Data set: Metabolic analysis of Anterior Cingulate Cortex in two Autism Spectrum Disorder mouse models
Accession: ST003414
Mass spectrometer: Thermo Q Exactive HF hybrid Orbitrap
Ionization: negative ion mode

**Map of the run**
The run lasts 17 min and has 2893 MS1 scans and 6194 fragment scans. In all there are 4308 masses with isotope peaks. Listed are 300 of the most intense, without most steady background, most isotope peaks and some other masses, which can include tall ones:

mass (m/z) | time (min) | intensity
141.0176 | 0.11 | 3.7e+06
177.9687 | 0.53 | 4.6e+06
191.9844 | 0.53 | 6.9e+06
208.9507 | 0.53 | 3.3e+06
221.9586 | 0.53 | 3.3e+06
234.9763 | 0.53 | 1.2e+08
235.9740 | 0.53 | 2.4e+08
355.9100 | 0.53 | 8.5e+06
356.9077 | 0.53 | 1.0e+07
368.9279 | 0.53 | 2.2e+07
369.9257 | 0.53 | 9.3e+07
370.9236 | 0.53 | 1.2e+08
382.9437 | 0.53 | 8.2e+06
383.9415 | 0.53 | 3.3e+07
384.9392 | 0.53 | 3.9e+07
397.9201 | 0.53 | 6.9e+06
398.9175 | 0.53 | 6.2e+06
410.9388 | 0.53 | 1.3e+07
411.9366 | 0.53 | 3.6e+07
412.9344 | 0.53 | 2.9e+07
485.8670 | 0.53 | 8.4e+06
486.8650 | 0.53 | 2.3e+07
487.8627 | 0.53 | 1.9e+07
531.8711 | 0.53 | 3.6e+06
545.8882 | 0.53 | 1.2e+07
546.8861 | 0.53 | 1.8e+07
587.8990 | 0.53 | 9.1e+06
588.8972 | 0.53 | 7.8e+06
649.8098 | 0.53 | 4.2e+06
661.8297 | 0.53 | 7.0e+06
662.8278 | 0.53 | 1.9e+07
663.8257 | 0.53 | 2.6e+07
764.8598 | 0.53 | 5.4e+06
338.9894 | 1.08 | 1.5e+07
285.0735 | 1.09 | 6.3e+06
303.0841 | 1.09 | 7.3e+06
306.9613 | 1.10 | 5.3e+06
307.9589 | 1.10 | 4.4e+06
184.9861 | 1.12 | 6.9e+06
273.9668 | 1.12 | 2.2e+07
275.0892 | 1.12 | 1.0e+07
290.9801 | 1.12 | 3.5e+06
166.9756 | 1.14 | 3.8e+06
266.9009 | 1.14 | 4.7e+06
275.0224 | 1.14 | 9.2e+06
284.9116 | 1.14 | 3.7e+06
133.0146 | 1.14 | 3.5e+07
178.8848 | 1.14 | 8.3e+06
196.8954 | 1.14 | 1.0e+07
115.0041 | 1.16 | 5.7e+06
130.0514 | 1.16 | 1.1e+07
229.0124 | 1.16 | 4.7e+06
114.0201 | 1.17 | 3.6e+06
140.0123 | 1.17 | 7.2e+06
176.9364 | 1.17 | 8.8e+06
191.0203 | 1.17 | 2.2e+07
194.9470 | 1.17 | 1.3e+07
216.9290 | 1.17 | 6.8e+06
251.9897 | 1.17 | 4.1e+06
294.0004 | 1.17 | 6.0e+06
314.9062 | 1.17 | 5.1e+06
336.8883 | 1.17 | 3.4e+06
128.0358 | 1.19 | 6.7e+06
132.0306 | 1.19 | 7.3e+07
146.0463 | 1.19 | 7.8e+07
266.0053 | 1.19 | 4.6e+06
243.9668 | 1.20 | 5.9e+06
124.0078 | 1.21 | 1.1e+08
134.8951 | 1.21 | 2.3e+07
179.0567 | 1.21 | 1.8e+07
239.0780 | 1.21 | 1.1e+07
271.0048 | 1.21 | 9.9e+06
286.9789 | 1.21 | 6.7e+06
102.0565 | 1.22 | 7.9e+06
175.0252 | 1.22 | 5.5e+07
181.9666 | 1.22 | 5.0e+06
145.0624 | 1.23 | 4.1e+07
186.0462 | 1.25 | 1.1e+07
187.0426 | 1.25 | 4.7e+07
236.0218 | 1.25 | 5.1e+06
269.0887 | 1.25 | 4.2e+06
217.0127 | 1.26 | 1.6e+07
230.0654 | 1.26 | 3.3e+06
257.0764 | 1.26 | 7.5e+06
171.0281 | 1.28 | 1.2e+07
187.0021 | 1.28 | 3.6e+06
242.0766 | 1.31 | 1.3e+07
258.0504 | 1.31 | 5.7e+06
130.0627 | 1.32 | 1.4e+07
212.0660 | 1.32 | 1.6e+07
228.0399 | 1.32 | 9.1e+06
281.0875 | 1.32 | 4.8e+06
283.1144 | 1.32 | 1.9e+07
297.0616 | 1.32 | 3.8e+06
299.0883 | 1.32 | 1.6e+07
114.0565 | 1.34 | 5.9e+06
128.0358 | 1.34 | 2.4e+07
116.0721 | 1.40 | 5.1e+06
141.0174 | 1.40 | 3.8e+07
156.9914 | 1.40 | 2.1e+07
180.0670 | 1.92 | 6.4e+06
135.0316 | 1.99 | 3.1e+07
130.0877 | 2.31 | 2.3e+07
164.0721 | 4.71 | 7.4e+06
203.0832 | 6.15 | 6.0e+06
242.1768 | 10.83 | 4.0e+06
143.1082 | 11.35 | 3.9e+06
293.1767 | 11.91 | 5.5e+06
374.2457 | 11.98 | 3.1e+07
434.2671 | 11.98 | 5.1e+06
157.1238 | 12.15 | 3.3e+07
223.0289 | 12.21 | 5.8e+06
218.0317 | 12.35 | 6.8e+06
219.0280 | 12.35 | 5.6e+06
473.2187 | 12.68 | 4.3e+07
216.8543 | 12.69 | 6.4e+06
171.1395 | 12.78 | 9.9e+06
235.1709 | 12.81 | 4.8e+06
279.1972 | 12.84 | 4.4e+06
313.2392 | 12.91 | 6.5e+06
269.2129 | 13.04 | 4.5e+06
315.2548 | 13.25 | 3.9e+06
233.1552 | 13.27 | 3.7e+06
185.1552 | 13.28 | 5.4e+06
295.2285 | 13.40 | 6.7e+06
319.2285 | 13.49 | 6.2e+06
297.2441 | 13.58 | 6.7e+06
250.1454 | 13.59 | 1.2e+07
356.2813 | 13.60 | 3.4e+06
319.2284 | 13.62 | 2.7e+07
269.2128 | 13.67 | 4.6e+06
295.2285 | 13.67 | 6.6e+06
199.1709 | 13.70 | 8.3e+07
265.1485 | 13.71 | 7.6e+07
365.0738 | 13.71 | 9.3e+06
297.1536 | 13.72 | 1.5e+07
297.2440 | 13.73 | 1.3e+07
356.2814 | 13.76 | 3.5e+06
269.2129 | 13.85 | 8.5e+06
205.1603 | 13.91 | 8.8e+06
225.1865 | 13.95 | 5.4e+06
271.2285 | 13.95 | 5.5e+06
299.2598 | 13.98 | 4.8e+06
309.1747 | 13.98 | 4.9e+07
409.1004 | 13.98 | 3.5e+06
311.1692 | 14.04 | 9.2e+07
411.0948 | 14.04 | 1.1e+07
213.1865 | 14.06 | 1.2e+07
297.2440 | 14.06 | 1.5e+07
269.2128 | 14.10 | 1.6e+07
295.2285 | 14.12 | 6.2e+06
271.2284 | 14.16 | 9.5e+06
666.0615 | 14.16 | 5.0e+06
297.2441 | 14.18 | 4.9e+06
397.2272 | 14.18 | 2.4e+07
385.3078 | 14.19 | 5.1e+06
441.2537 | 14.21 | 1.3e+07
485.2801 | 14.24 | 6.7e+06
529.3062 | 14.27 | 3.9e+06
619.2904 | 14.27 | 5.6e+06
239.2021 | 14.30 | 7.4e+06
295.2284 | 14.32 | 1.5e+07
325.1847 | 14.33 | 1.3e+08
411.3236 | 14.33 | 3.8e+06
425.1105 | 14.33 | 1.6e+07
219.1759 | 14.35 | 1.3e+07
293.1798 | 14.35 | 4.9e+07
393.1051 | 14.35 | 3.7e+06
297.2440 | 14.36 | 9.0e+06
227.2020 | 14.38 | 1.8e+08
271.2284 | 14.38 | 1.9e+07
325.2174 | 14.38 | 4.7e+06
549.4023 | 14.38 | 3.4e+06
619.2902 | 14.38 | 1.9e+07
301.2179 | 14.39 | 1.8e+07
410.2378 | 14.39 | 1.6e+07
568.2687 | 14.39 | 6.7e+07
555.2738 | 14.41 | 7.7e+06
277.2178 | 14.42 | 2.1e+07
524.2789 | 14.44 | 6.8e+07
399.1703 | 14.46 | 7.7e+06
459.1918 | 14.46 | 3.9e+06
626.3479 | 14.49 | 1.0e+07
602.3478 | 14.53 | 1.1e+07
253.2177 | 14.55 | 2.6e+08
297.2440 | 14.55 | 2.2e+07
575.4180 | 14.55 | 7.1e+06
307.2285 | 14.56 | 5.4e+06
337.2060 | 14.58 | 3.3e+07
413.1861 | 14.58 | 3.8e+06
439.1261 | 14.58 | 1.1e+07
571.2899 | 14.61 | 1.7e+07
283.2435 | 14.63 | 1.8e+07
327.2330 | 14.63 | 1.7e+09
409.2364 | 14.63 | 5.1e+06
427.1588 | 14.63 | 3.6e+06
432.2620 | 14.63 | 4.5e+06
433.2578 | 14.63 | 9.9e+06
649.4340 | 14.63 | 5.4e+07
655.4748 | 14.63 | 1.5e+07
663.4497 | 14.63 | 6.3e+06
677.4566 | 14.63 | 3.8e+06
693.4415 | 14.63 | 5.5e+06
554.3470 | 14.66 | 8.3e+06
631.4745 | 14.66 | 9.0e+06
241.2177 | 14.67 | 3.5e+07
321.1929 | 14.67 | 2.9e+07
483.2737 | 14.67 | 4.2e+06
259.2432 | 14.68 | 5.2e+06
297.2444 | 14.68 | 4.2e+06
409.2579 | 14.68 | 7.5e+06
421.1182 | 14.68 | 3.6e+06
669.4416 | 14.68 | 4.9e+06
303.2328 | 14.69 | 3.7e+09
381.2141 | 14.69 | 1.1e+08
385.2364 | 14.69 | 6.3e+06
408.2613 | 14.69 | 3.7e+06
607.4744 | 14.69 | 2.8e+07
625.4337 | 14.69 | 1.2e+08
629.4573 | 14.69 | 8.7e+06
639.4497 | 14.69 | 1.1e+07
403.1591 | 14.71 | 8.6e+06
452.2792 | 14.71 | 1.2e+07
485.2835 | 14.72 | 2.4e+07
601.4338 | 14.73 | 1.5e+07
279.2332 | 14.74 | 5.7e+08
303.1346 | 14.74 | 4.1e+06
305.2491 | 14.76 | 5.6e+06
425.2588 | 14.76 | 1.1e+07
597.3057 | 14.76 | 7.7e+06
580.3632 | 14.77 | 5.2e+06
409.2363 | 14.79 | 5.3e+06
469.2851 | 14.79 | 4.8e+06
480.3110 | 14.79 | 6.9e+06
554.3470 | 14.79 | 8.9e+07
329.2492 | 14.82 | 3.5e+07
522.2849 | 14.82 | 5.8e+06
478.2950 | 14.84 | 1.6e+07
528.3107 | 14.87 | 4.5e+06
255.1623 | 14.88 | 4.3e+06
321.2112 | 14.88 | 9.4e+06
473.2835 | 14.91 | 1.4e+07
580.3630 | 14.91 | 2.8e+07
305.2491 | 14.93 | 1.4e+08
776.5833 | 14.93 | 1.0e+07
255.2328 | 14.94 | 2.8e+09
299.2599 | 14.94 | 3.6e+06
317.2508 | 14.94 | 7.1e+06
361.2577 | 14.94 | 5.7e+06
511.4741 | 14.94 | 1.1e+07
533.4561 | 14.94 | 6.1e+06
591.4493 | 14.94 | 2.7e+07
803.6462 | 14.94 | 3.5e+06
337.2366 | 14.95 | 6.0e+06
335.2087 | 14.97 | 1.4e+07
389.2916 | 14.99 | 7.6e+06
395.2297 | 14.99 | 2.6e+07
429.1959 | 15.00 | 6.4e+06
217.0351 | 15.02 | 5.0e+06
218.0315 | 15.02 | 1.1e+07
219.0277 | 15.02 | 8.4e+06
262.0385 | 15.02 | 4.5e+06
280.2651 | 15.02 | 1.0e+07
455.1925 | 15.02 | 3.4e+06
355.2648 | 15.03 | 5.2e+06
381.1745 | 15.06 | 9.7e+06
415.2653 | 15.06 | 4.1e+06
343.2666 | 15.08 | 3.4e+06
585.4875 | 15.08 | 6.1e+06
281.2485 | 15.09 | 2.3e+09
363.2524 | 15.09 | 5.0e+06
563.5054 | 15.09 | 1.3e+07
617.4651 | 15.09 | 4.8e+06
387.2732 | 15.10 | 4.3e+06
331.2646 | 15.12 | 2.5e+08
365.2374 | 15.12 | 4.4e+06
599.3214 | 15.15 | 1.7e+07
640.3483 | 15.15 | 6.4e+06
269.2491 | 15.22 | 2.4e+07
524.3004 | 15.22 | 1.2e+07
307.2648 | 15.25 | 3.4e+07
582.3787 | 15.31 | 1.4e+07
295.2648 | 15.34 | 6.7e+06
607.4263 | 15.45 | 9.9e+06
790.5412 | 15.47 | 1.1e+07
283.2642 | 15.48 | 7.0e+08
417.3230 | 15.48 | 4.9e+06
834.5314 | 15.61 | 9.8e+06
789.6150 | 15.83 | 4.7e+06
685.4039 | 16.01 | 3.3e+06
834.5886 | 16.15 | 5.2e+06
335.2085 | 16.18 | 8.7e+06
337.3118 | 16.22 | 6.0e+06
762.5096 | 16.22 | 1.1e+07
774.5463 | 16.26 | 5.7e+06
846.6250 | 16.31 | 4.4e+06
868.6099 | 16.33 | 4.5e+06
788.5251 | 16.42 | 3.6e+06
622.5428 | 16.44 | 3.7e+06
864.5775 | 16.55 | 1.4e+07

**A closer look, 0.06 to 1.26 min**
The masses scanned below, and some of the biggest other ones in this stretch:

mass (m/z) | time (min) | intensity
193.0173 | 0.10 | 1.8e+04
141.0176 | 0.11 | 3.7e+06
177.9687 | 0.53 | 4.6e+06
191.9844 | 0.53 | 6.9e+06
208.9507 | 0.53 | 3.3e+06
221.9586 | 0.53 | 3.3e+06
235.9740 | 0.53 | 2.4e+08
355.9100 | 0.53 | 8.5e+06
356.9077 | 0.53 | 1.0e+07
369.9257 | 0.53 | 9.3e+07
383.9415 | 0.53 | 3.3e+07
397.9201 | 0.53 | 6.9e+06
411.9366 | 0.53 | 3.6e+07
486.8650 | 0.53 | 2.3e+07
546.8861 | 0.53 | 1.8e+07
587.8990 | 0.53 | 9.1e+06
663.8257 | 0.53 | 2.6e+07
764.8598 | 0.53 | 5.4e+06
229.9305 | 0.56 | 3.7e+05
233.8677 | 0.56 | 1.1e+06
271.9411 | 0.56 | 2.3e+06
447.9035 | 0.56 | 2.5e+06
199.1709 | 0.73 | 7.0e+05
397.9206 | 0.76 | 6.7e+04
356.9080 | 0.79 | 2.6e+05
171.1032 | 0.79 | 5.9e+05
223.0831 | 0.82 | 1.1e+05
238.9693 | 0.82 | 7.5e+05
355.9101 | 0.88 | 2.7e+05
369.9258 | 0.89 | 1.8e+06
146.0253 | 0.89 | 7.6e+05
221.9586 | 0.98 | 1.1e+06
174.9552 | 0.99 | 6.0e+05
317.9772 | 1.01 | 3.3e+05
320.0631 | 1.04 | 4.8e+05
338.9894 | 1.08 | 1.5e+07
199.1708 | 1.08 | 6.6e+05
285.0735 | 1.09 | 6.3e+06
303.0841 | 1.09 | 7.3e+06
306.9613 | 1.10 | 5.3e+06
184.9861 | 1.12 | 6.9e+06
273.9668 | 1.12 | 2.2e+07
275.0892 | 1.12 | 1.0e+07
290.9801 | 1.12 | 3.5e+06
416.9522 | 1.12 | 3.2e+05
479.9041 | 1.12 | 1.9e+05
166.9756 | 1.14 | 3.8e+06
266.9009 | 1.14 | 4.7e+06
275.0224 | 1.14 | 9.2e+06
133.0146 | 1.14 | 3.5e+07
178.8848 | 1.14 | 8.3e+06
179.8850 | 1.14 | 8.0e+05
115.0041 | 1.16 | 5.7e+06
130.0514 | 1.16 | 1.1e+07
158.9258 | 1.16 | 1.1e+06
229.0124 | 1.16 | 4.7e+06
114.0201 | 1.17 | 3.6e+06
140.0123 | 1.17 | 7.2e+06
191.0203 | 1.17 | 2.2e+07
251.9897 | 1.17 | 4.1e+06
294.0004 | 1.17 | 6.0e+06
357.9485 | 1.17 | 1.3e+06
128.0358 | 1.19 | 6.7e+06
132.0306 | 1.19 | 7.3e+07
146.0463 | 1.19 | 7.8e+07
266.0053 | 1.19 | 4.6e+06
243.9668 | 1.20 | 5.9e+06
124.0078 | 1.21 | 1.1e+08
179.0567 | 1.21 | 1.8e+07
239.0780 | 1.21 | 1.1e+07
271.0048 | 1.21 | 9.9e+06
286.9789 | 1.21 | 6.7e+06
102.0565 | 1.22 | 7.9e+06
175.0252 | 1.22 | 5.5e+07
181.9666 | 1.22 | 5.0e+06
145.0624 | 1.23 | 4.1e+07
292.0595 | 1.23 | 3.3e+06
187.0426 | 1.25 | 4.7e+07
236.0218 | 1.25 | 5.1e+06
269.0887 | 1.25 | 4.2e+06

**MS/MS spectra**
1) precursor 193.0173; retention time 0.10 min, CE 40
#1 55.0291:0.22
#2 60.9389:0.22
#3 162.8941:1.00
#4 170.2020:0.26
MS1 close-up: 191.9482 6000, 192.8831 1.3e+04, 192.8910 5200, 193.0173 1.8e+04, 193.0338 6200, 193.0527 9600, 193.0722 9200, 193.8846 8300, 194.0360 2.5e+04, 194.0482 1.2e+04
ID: Reads as inorganic or metal-containing ion. (p = 0.65) The spectrum may be mixed.

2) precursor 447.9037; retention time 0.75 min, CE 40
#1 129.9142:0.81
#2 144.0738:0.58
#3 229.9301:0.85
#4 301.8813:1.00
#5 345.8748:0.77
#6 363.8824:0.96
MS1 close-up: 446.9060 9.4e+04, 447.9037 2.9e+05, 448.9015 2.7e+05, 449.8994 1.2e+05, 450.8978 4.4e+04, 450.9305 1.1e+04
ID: Reads as inorganic or metal-containing ion. (p = 0.80)

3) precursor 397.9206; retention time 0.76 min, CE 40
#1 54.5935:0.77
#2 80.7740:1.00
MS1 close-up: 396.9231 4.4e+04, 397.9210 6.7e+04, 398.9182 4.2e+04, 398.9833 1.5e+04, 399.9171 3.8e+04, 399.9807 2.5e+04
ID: Reads as inorganic or metal-containing ion. A better scan would help confirm this. (p = 0.78)

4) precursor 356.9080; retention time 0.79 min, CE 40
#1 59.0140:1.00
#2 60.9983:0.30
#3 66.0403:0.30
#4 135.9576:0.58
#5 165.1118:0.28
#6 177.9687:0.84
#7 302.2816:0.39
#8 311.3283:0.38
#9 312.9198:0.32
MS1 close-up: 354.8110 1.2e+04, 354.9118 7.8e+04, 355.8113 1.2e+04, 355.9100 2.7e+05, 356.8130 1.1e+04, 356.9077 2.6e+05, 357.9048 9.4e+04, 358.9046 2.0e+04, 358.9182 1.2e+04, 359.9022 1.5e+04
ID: Reads as inorganic or metal-containing ion. (p = 0.80)

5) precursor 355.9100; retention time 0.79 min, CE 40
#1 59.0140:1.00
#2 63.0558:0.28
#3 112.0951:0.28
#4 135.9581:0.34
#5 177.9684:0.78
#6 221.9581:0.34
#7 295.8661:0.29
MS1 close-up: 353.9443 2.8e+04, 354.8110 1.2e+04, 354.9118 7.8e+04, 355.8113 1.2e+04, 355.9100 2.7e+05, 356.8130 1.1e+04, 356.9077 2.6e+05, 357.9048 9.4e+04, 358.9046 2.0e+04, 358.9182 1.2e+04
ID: Reads as inorganic or metal-containing ion. A better scan would help confirm this. (p = 0.78)

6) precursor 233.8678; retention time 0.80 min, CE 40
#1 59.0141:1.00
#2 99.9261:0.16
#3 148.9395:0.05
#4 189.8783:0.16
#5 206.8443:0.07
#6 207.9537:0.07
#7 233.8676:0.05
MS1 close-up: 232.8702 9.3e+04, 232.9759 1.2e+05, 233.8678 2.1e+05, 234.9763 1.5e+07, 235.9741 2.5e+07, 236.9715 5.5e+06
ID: Reads as inorganic or metal-containing ion. (p = 0.80)

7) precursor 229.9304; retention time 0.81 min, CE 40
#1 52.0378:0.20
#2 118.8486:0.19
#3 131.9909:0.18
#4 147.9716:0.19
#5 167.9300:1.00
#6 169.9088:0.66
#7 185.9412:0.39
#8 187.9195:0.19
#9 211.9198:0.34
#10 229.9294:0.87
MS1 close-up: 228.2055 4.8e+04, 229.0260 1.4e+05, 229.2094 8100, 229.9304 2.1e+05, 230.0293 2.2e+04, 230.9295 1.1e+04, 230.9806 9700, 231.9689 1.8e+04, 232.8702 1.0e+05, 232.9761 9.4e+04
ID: Reads as inorganic or metal-containing ion. (p = 0.80)

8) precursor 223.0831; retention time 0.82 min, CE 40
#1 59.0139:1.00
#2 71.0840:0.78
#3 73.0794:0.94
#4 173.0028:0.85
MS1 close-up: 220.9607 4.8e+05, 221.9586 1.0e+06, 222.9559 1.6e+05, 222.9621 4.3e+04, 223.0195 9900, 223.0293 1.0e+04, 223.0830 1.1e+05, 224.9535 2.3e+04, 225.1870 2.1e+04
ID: Tentative composition C8H15O7-. Much of the strong signal is not assigned to this ion. The spectrum may be mixed.

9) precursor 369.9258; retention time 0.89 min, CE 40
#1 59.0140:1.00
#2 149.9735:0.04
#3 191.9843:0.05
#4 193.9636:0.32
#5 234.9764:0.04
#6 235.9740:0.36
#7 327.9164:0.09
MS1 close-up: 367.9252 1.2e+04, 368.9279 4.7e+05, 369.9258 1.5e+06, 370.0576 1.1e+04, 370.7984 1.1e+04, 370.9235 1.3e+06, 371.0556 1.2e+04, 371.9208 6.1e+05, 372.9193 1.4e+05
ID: Reads as inorganic or metal-containing ion. (p = 0.80)

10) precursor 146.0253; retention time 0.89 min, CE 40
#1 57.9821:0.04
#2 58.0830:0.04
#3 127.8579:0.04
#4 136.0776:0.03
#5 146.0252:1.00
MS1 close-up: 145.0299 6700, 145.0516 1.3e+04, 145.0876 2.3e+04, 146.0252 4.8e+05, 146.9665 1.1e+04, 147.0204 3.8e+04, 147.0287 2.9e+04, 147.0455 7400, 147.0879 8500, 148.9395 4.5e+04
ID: Tentative composition C8H4NO2-.

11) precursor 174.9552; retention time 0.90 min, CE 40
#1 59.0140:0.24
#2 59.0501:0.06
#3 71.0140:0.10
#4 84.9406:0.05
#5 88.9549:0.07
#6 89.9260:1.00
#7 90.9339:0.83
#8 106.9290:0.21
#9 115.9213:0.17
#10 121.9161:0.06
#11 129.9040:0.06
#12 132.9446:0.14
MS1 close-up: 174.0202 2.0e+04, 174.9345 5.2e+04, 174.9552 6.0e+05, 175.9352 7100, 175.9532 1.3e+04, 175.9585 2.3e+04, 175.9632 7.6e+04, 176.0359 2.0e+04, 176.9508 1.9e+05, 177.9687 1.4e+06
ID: Reads as inorganic or metal-containing ion. (p = 0.80)

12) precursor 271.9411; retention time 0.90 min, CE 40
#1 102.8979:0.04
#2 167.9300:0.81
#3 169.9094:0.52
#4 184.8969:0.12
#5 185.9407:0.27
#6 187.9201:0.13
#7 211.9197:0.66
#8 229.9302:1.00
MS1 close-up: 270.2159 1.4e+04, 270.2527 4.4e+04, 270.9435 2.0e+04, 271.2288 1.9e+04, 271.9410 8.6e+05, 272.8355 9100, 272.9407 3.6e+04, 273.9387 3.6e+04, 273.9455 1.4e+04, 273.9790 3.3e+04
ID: Reads as inorganic or metal-containing ion. (p = 0.80)

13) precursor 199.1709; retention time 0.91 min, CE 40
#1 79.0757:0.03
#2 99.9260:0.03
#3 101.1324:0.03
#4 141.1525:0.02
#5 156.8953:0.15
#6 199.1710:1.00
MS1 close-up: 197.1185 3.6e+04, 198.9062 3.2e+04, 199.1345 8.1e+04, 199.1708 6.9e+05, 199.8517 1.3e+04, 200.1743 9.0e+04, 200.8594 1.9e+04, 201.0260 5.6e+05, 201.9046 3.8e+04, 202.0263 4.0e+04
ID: Ion formula C12H23O2-; adduct and structure open.

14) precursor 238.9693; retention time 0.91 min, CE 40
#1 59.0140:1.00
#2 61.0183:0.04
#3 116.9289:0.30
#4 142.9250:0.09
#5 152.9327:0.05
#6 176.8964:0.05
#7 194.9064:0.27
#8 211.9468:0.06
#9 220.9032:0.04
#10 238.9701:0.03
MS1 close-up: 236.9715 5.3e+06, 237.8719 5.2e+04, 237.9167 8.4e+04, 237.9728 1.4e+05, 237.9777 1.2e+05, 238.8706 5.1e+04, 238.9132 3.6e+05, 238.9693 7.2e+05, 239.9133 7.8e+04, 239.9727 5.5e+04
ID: Formula candidates: C6H7O6S2-, score 0.36.

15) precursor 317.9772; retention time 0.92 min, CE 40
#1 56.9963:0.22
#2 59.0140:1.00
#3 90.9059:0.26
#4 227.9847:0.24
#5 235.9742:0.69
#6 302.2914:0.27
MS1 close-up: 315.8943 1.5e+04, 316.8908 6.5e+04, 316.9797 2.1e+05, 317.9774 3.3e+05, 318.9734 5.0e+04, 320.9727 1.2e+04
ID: Likely salt cluster ion: C6H11NO8PNaK-. A better scan would help confirm this. (p = 0.84)

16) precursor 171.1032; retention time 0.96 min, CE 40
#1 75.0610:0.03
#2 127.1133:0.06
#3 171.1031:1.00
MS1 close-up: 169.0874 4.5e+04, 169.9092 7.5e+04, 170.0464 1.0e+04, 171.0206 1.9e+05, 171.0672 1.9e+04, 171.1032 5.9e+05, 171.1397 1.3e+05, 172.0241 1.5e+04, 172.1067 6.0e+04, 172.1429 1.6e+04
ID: Ion formula C9H15O3-; adduct and structure open. A better scan would help confirm this. (p = 0.96).
Peak formulas, by exact mass: 171.1031 precursor; 127.1133 C8H15O- (loss of CO2)

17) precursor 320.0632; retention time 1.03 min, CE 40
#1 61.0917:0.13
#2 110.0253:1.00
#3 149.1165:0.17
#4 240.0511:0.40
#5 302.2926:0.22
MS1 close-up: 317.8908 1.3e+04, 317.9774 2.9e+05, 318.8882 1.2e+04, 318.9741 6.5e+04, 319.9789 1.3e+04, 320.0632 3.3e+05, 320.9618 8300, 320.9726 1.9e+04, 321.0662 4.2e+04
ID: Tentative composition C11H14NO10-. (p = 0.62).
Possible structures for C11H15NO10 [M-H]- (probability): O=C(O)CCC(NC(=O)C(O)(CC(=O)O)CC(=O)O)C(=O)O, p=38%; something else, p=62%
Peak formulas, by exact mass: 240.0511 C10H10NO6- (loss of CH4O4); 110.0253 C5H4NO2-

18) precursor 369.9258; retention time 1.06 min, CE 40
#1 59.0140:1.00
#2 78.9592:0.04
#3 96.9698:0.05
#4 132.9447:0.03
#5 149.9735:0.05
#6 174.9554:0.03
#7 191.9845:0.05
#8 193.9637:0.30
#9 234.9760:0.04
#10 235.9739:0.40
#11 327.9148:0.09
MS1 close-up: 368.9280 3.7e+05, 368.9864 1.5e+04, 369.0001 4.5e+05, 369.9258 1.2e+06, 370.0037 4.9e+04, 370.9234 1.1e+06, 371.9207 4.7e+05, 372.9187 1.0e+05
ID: Reads as inorganic or metal-containing ion. (p = 0.80)

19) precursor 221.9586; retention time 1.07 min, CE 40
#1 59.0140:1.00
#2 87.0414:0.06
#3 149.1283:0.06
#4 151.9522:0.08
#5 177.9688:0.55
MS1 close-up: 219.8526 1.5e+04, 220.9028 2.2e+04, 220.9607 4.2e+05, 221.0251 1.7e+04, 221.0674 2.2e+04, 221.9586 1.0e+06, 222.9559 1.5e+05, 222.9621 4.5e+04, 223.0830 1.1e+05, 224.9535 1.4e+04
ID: Reads as inorganic or metal-containing ion. A better scan would help confirm this. (p = 0.78)

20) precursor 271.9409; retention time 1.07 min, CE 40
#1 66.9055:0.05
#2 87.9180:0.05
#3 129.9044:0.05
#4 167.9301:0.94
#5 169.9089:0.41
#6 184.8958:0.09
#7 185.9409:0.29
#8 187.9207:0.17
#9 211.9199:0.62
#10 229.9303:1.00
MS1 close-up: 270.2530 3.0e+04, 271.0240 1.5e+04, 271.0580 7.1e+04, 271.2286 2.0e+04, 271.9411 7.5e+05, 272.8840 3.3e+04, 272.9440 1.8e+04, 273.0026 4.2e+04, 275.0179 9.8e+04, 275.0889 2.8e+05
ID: Reads as inorganic or metal-containing ion. (p = 0.80)

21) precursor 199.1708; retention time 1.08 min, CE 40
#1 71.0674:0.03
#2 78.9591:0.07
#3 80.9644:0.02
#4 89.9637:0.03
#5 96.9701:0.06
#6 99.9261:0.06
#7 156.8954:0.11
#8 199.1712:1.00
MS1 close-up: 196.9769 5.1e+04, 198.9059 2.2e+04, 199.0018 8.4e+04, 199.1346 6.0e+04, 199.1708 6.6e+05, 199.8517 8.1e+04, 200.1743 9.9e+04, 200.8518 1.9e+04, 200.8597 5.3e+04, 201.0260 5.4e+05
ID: Ion formula C12H23O2-; adduct and structure open.

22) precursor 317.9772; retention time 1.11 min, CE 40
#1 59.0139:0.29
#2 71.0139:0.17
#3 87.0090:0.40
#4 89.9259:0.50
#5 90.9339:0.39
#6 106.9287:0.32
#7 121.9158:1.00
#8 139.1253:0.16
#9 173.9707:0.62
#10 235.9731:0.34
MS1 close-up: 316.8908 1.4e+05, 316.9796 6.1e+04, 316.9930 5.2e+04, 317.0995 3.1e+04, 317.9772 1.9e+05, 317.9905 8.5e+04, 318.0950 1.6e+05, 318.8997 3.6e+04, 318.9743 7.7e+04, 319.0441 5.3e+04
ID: Reads as inorganic or metal-containing ion. (p = 0.80) The spectrum may be mixed.

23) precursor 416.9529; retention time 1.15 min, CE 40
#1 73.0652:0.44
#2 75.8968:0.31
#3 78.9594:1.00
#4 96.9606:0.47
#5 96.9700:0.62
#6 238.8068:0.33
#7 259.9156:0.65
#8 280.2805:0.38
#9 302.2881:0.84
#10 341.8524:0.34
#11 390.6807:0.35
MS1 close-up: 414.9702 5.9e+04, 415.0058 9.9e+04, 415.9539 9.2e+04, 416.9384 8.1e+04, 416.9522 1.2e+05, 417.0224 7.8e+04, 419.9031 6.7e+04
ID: Reads as inorganic or metal-containing ion. (p = 0.65) The spectrum may be mixed.

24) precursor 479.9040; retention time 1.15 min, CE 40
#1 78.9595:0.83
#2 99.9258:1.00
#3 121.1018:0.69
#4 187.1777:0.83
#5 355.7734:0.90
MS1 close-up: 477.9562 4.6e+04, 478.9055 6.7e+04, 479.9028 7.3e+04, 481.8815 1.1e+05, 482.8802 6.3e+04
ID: Reads as inorganic or metal-containing ion. (p = 0.65)

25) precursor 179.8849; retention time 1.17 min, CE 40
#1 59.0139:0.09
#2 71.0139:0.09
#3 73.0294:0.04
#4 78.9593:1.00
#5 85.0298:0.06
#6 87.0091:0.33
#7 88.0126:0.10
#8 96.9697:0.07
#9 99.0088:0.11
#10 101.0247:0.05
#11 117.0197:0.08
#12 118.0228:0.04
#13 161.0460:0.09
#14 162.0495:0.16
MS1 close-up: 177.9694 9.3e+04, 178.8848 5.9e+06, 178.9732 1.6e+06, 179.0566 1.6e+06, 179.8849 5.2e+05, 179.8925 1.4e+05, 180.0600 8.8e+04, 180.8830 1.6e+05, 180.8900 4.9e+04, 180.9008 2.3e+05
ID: Unassigned.

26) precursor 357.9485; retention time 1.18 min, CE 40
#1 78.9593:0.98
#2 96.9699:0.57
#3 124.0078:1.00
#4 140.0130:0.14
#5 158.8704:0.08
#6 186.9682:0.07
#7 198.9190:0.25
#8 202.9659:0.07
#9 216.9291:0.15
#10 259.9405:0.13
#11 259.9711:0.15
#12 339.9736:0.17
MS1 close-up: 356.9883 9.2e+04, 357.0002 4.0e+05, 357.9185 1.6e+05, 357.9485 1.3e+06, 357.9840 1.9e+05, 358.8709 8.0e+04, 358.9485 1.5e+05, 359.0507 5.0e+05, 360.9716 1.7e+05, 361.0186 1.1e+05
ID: Reads as inorganic or metal-containing ion. (p = 0.80)

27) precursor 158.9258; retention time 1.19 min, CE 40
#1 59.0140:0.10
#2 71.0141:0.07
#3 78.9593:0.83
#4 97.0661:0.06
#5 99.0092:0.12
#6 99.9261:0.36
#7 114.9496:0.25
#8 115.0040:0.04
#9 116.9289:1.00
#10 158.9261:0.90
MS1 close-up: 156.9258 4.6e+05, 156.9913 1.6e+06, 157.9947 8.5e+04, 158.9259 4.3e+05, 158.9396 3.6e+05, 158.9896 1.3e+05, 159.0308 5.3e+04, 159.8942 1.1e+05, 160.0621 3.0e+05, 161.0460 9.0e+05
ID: Possibly a dimer of the ion at 78.9593. Neutral losses: HPO3 to 78.9593. The spectrum may be mixed.

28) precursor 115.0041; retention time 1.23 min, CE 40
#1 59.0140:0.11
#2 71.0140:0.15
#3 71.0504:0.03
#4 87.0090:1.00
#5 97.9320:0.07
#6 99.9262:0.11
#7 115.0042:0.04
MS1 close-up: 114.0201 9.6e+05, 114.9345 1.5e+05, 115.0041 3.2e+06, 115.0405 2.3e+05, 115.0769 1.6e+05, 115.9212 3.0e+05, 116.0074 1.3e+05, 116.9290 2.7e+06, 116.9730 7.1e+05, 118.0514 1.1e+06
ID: Likely formula C4H4O4 ([M-H]-, ion C4H3O4-). (p = 0.97).
Possible structures for C4H4O4 [M-H]- (probability): 2-formyloxyprop-2-enoic acid, C=C(OC=O)C(=O)O, p=8%; 3,3-dihydroxyfuran-2-one, O=C1OC=CC1(O)O, p=7%; Formylpyruvate, O=CCC(=O)C(=O)O, p=4%; something else, p=81%
Peak formulas, by exact mass: 115.0042 precursor; 87.0090 C3H3O3- (loss of CO); 71.0140 C3H3O2- (loss of CO2); 59.0140 C2H3O2- (loss of C2O2)

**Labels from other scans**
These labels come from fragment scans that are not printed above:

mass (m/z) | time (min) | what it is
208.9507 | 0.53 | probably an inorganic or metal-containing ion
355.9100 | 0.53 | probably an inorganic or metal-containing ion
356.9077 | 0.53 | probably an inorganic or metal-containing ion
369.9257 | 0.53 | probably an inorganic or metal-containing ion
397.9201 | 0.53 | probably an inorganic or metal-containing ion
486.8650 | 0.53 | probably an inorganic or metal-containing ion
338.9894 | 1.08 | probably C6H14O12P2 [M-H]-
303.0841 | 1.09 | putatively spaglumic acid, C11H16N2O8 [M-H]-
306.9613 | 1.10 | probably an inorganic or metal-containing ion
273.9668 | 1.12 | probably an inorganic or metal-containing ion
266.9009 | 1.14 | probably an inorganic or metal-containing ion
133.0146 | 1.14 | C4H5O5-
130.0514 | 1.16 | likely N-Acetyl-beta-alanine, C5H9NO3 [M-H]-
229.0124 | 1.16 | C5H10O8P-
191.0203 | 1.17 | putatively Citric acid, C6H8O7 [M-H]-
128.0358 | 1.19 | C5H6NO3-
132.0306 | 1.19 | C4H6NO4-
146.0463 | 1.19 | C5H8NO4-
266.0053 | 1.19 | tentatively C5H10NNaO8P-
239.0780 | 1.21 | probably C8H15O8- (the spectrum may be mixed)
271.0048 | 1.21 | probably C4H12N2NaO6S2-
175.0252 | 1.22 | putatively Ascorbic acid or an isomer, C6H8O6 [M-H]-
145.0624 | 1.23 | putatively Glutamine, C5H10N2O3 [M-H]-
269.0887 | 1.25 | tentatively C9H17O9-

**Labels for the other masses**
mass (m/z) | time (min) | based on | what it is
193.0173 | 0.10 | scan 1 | probably an inorganic or metal-containing ion
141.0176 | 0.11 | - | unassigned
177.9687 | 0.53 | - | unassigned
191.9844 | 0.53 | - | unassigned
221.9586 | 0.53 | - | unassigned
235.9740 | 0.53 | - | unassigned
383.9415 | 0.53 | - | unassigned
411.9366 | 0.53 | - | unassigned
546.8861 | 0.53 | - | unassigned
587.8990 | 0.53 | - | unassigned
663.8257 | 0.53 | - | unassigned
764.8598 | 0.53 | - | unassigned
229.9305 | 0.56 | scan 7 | probably an inorganic or metal-containing ion
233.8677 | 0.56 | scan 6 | probably an inorganic or metal-containing ion
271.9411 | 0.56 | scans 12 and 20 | probably an inorganic or metal-containing ion
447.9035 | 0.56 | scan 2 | probably an inorganic or metal-containing ion
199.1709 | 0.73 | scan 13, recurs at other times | probably C12H23O2- (perhaps background, or a peak's tail)
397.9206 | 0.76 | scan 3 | probably an inorganic or metal-containing ion
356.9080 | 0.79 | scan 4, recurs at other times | probably an inorganic or metal-containing ion (perhaps background, or a peak's tail)
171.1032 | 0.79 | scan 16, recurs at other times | probably C9H15O3- (perhaps background, or a peak's tail)
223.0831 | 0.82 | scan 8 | tentatively C8H15O7- (the spectrum may be mixed)
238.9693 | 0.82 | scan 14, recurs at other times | unassigned (perhaps background, or a peak's tail)
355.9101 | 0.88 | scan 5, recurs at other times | probably an inorganic or metal-containing ion (perhaps background, or a peak's tail)
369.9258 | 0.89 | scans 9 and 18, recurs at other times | probably an inorganic or metal-containing ion (perhaps background, or a peak's tail)
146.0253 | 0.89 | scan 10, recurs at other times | tentatively C8H4NO2- (perhaps background, or a peak's tail)
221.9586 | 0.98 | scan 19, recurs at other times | probably an inorganic or metal-containing ion (perhaps background, or a peak's tail)
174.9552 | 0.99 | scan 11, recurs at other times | probably an inorganic or metal-containing ion (perhaps background, or a peak's tail)
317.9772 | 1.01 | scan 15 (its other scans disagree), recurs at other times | probably a salt cluster ion (perhaps background, or a peak's tail)
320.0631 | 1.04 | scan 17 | tentatively C11H14NO10-
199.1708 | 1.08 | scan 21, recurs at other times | probably C12H23O2- (perhaps background, or a peak's tail)
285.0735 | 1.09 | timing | probably [M-H-H2O]- of the molecule that gives 303.0841 (putatively spaglumic acid)
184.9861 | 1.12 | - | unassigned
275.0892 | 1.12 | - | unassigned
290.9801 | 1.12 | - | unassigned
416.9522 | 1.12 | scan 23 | probably an inorganic or metal-containing ion
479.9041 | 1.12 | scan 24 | probably an inorganic or metal-containing ion
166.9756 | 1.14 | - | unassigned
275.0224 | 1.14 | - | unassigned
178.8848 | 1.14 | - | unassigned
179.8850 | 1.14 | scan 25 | unassigned
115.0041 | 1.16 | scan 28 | probably C4H4O4 [M-H]-
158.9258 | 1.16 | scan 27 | unassigned
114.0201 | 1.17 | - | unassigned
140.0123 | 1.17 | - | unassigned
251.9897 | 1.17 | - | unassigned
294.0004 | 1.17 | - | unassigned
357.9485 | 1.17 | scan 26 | probably an inorganic or metal-containing ion
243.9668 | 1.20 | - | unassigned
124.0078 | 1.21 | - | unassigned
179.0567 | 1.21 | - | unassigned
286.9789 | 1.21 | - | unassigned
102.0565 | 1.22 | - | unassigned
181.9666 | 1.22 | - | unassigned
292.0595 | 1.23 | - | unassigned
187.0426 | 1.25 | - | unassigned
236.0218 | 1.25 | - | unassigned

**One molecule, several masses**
- At 1.09 min, 2 masses probably come from one molecule, putatively spaglumic acid (C11H16N2O8): 303.0841 [M-H]- and 285.0735 [M-H-H2O]-.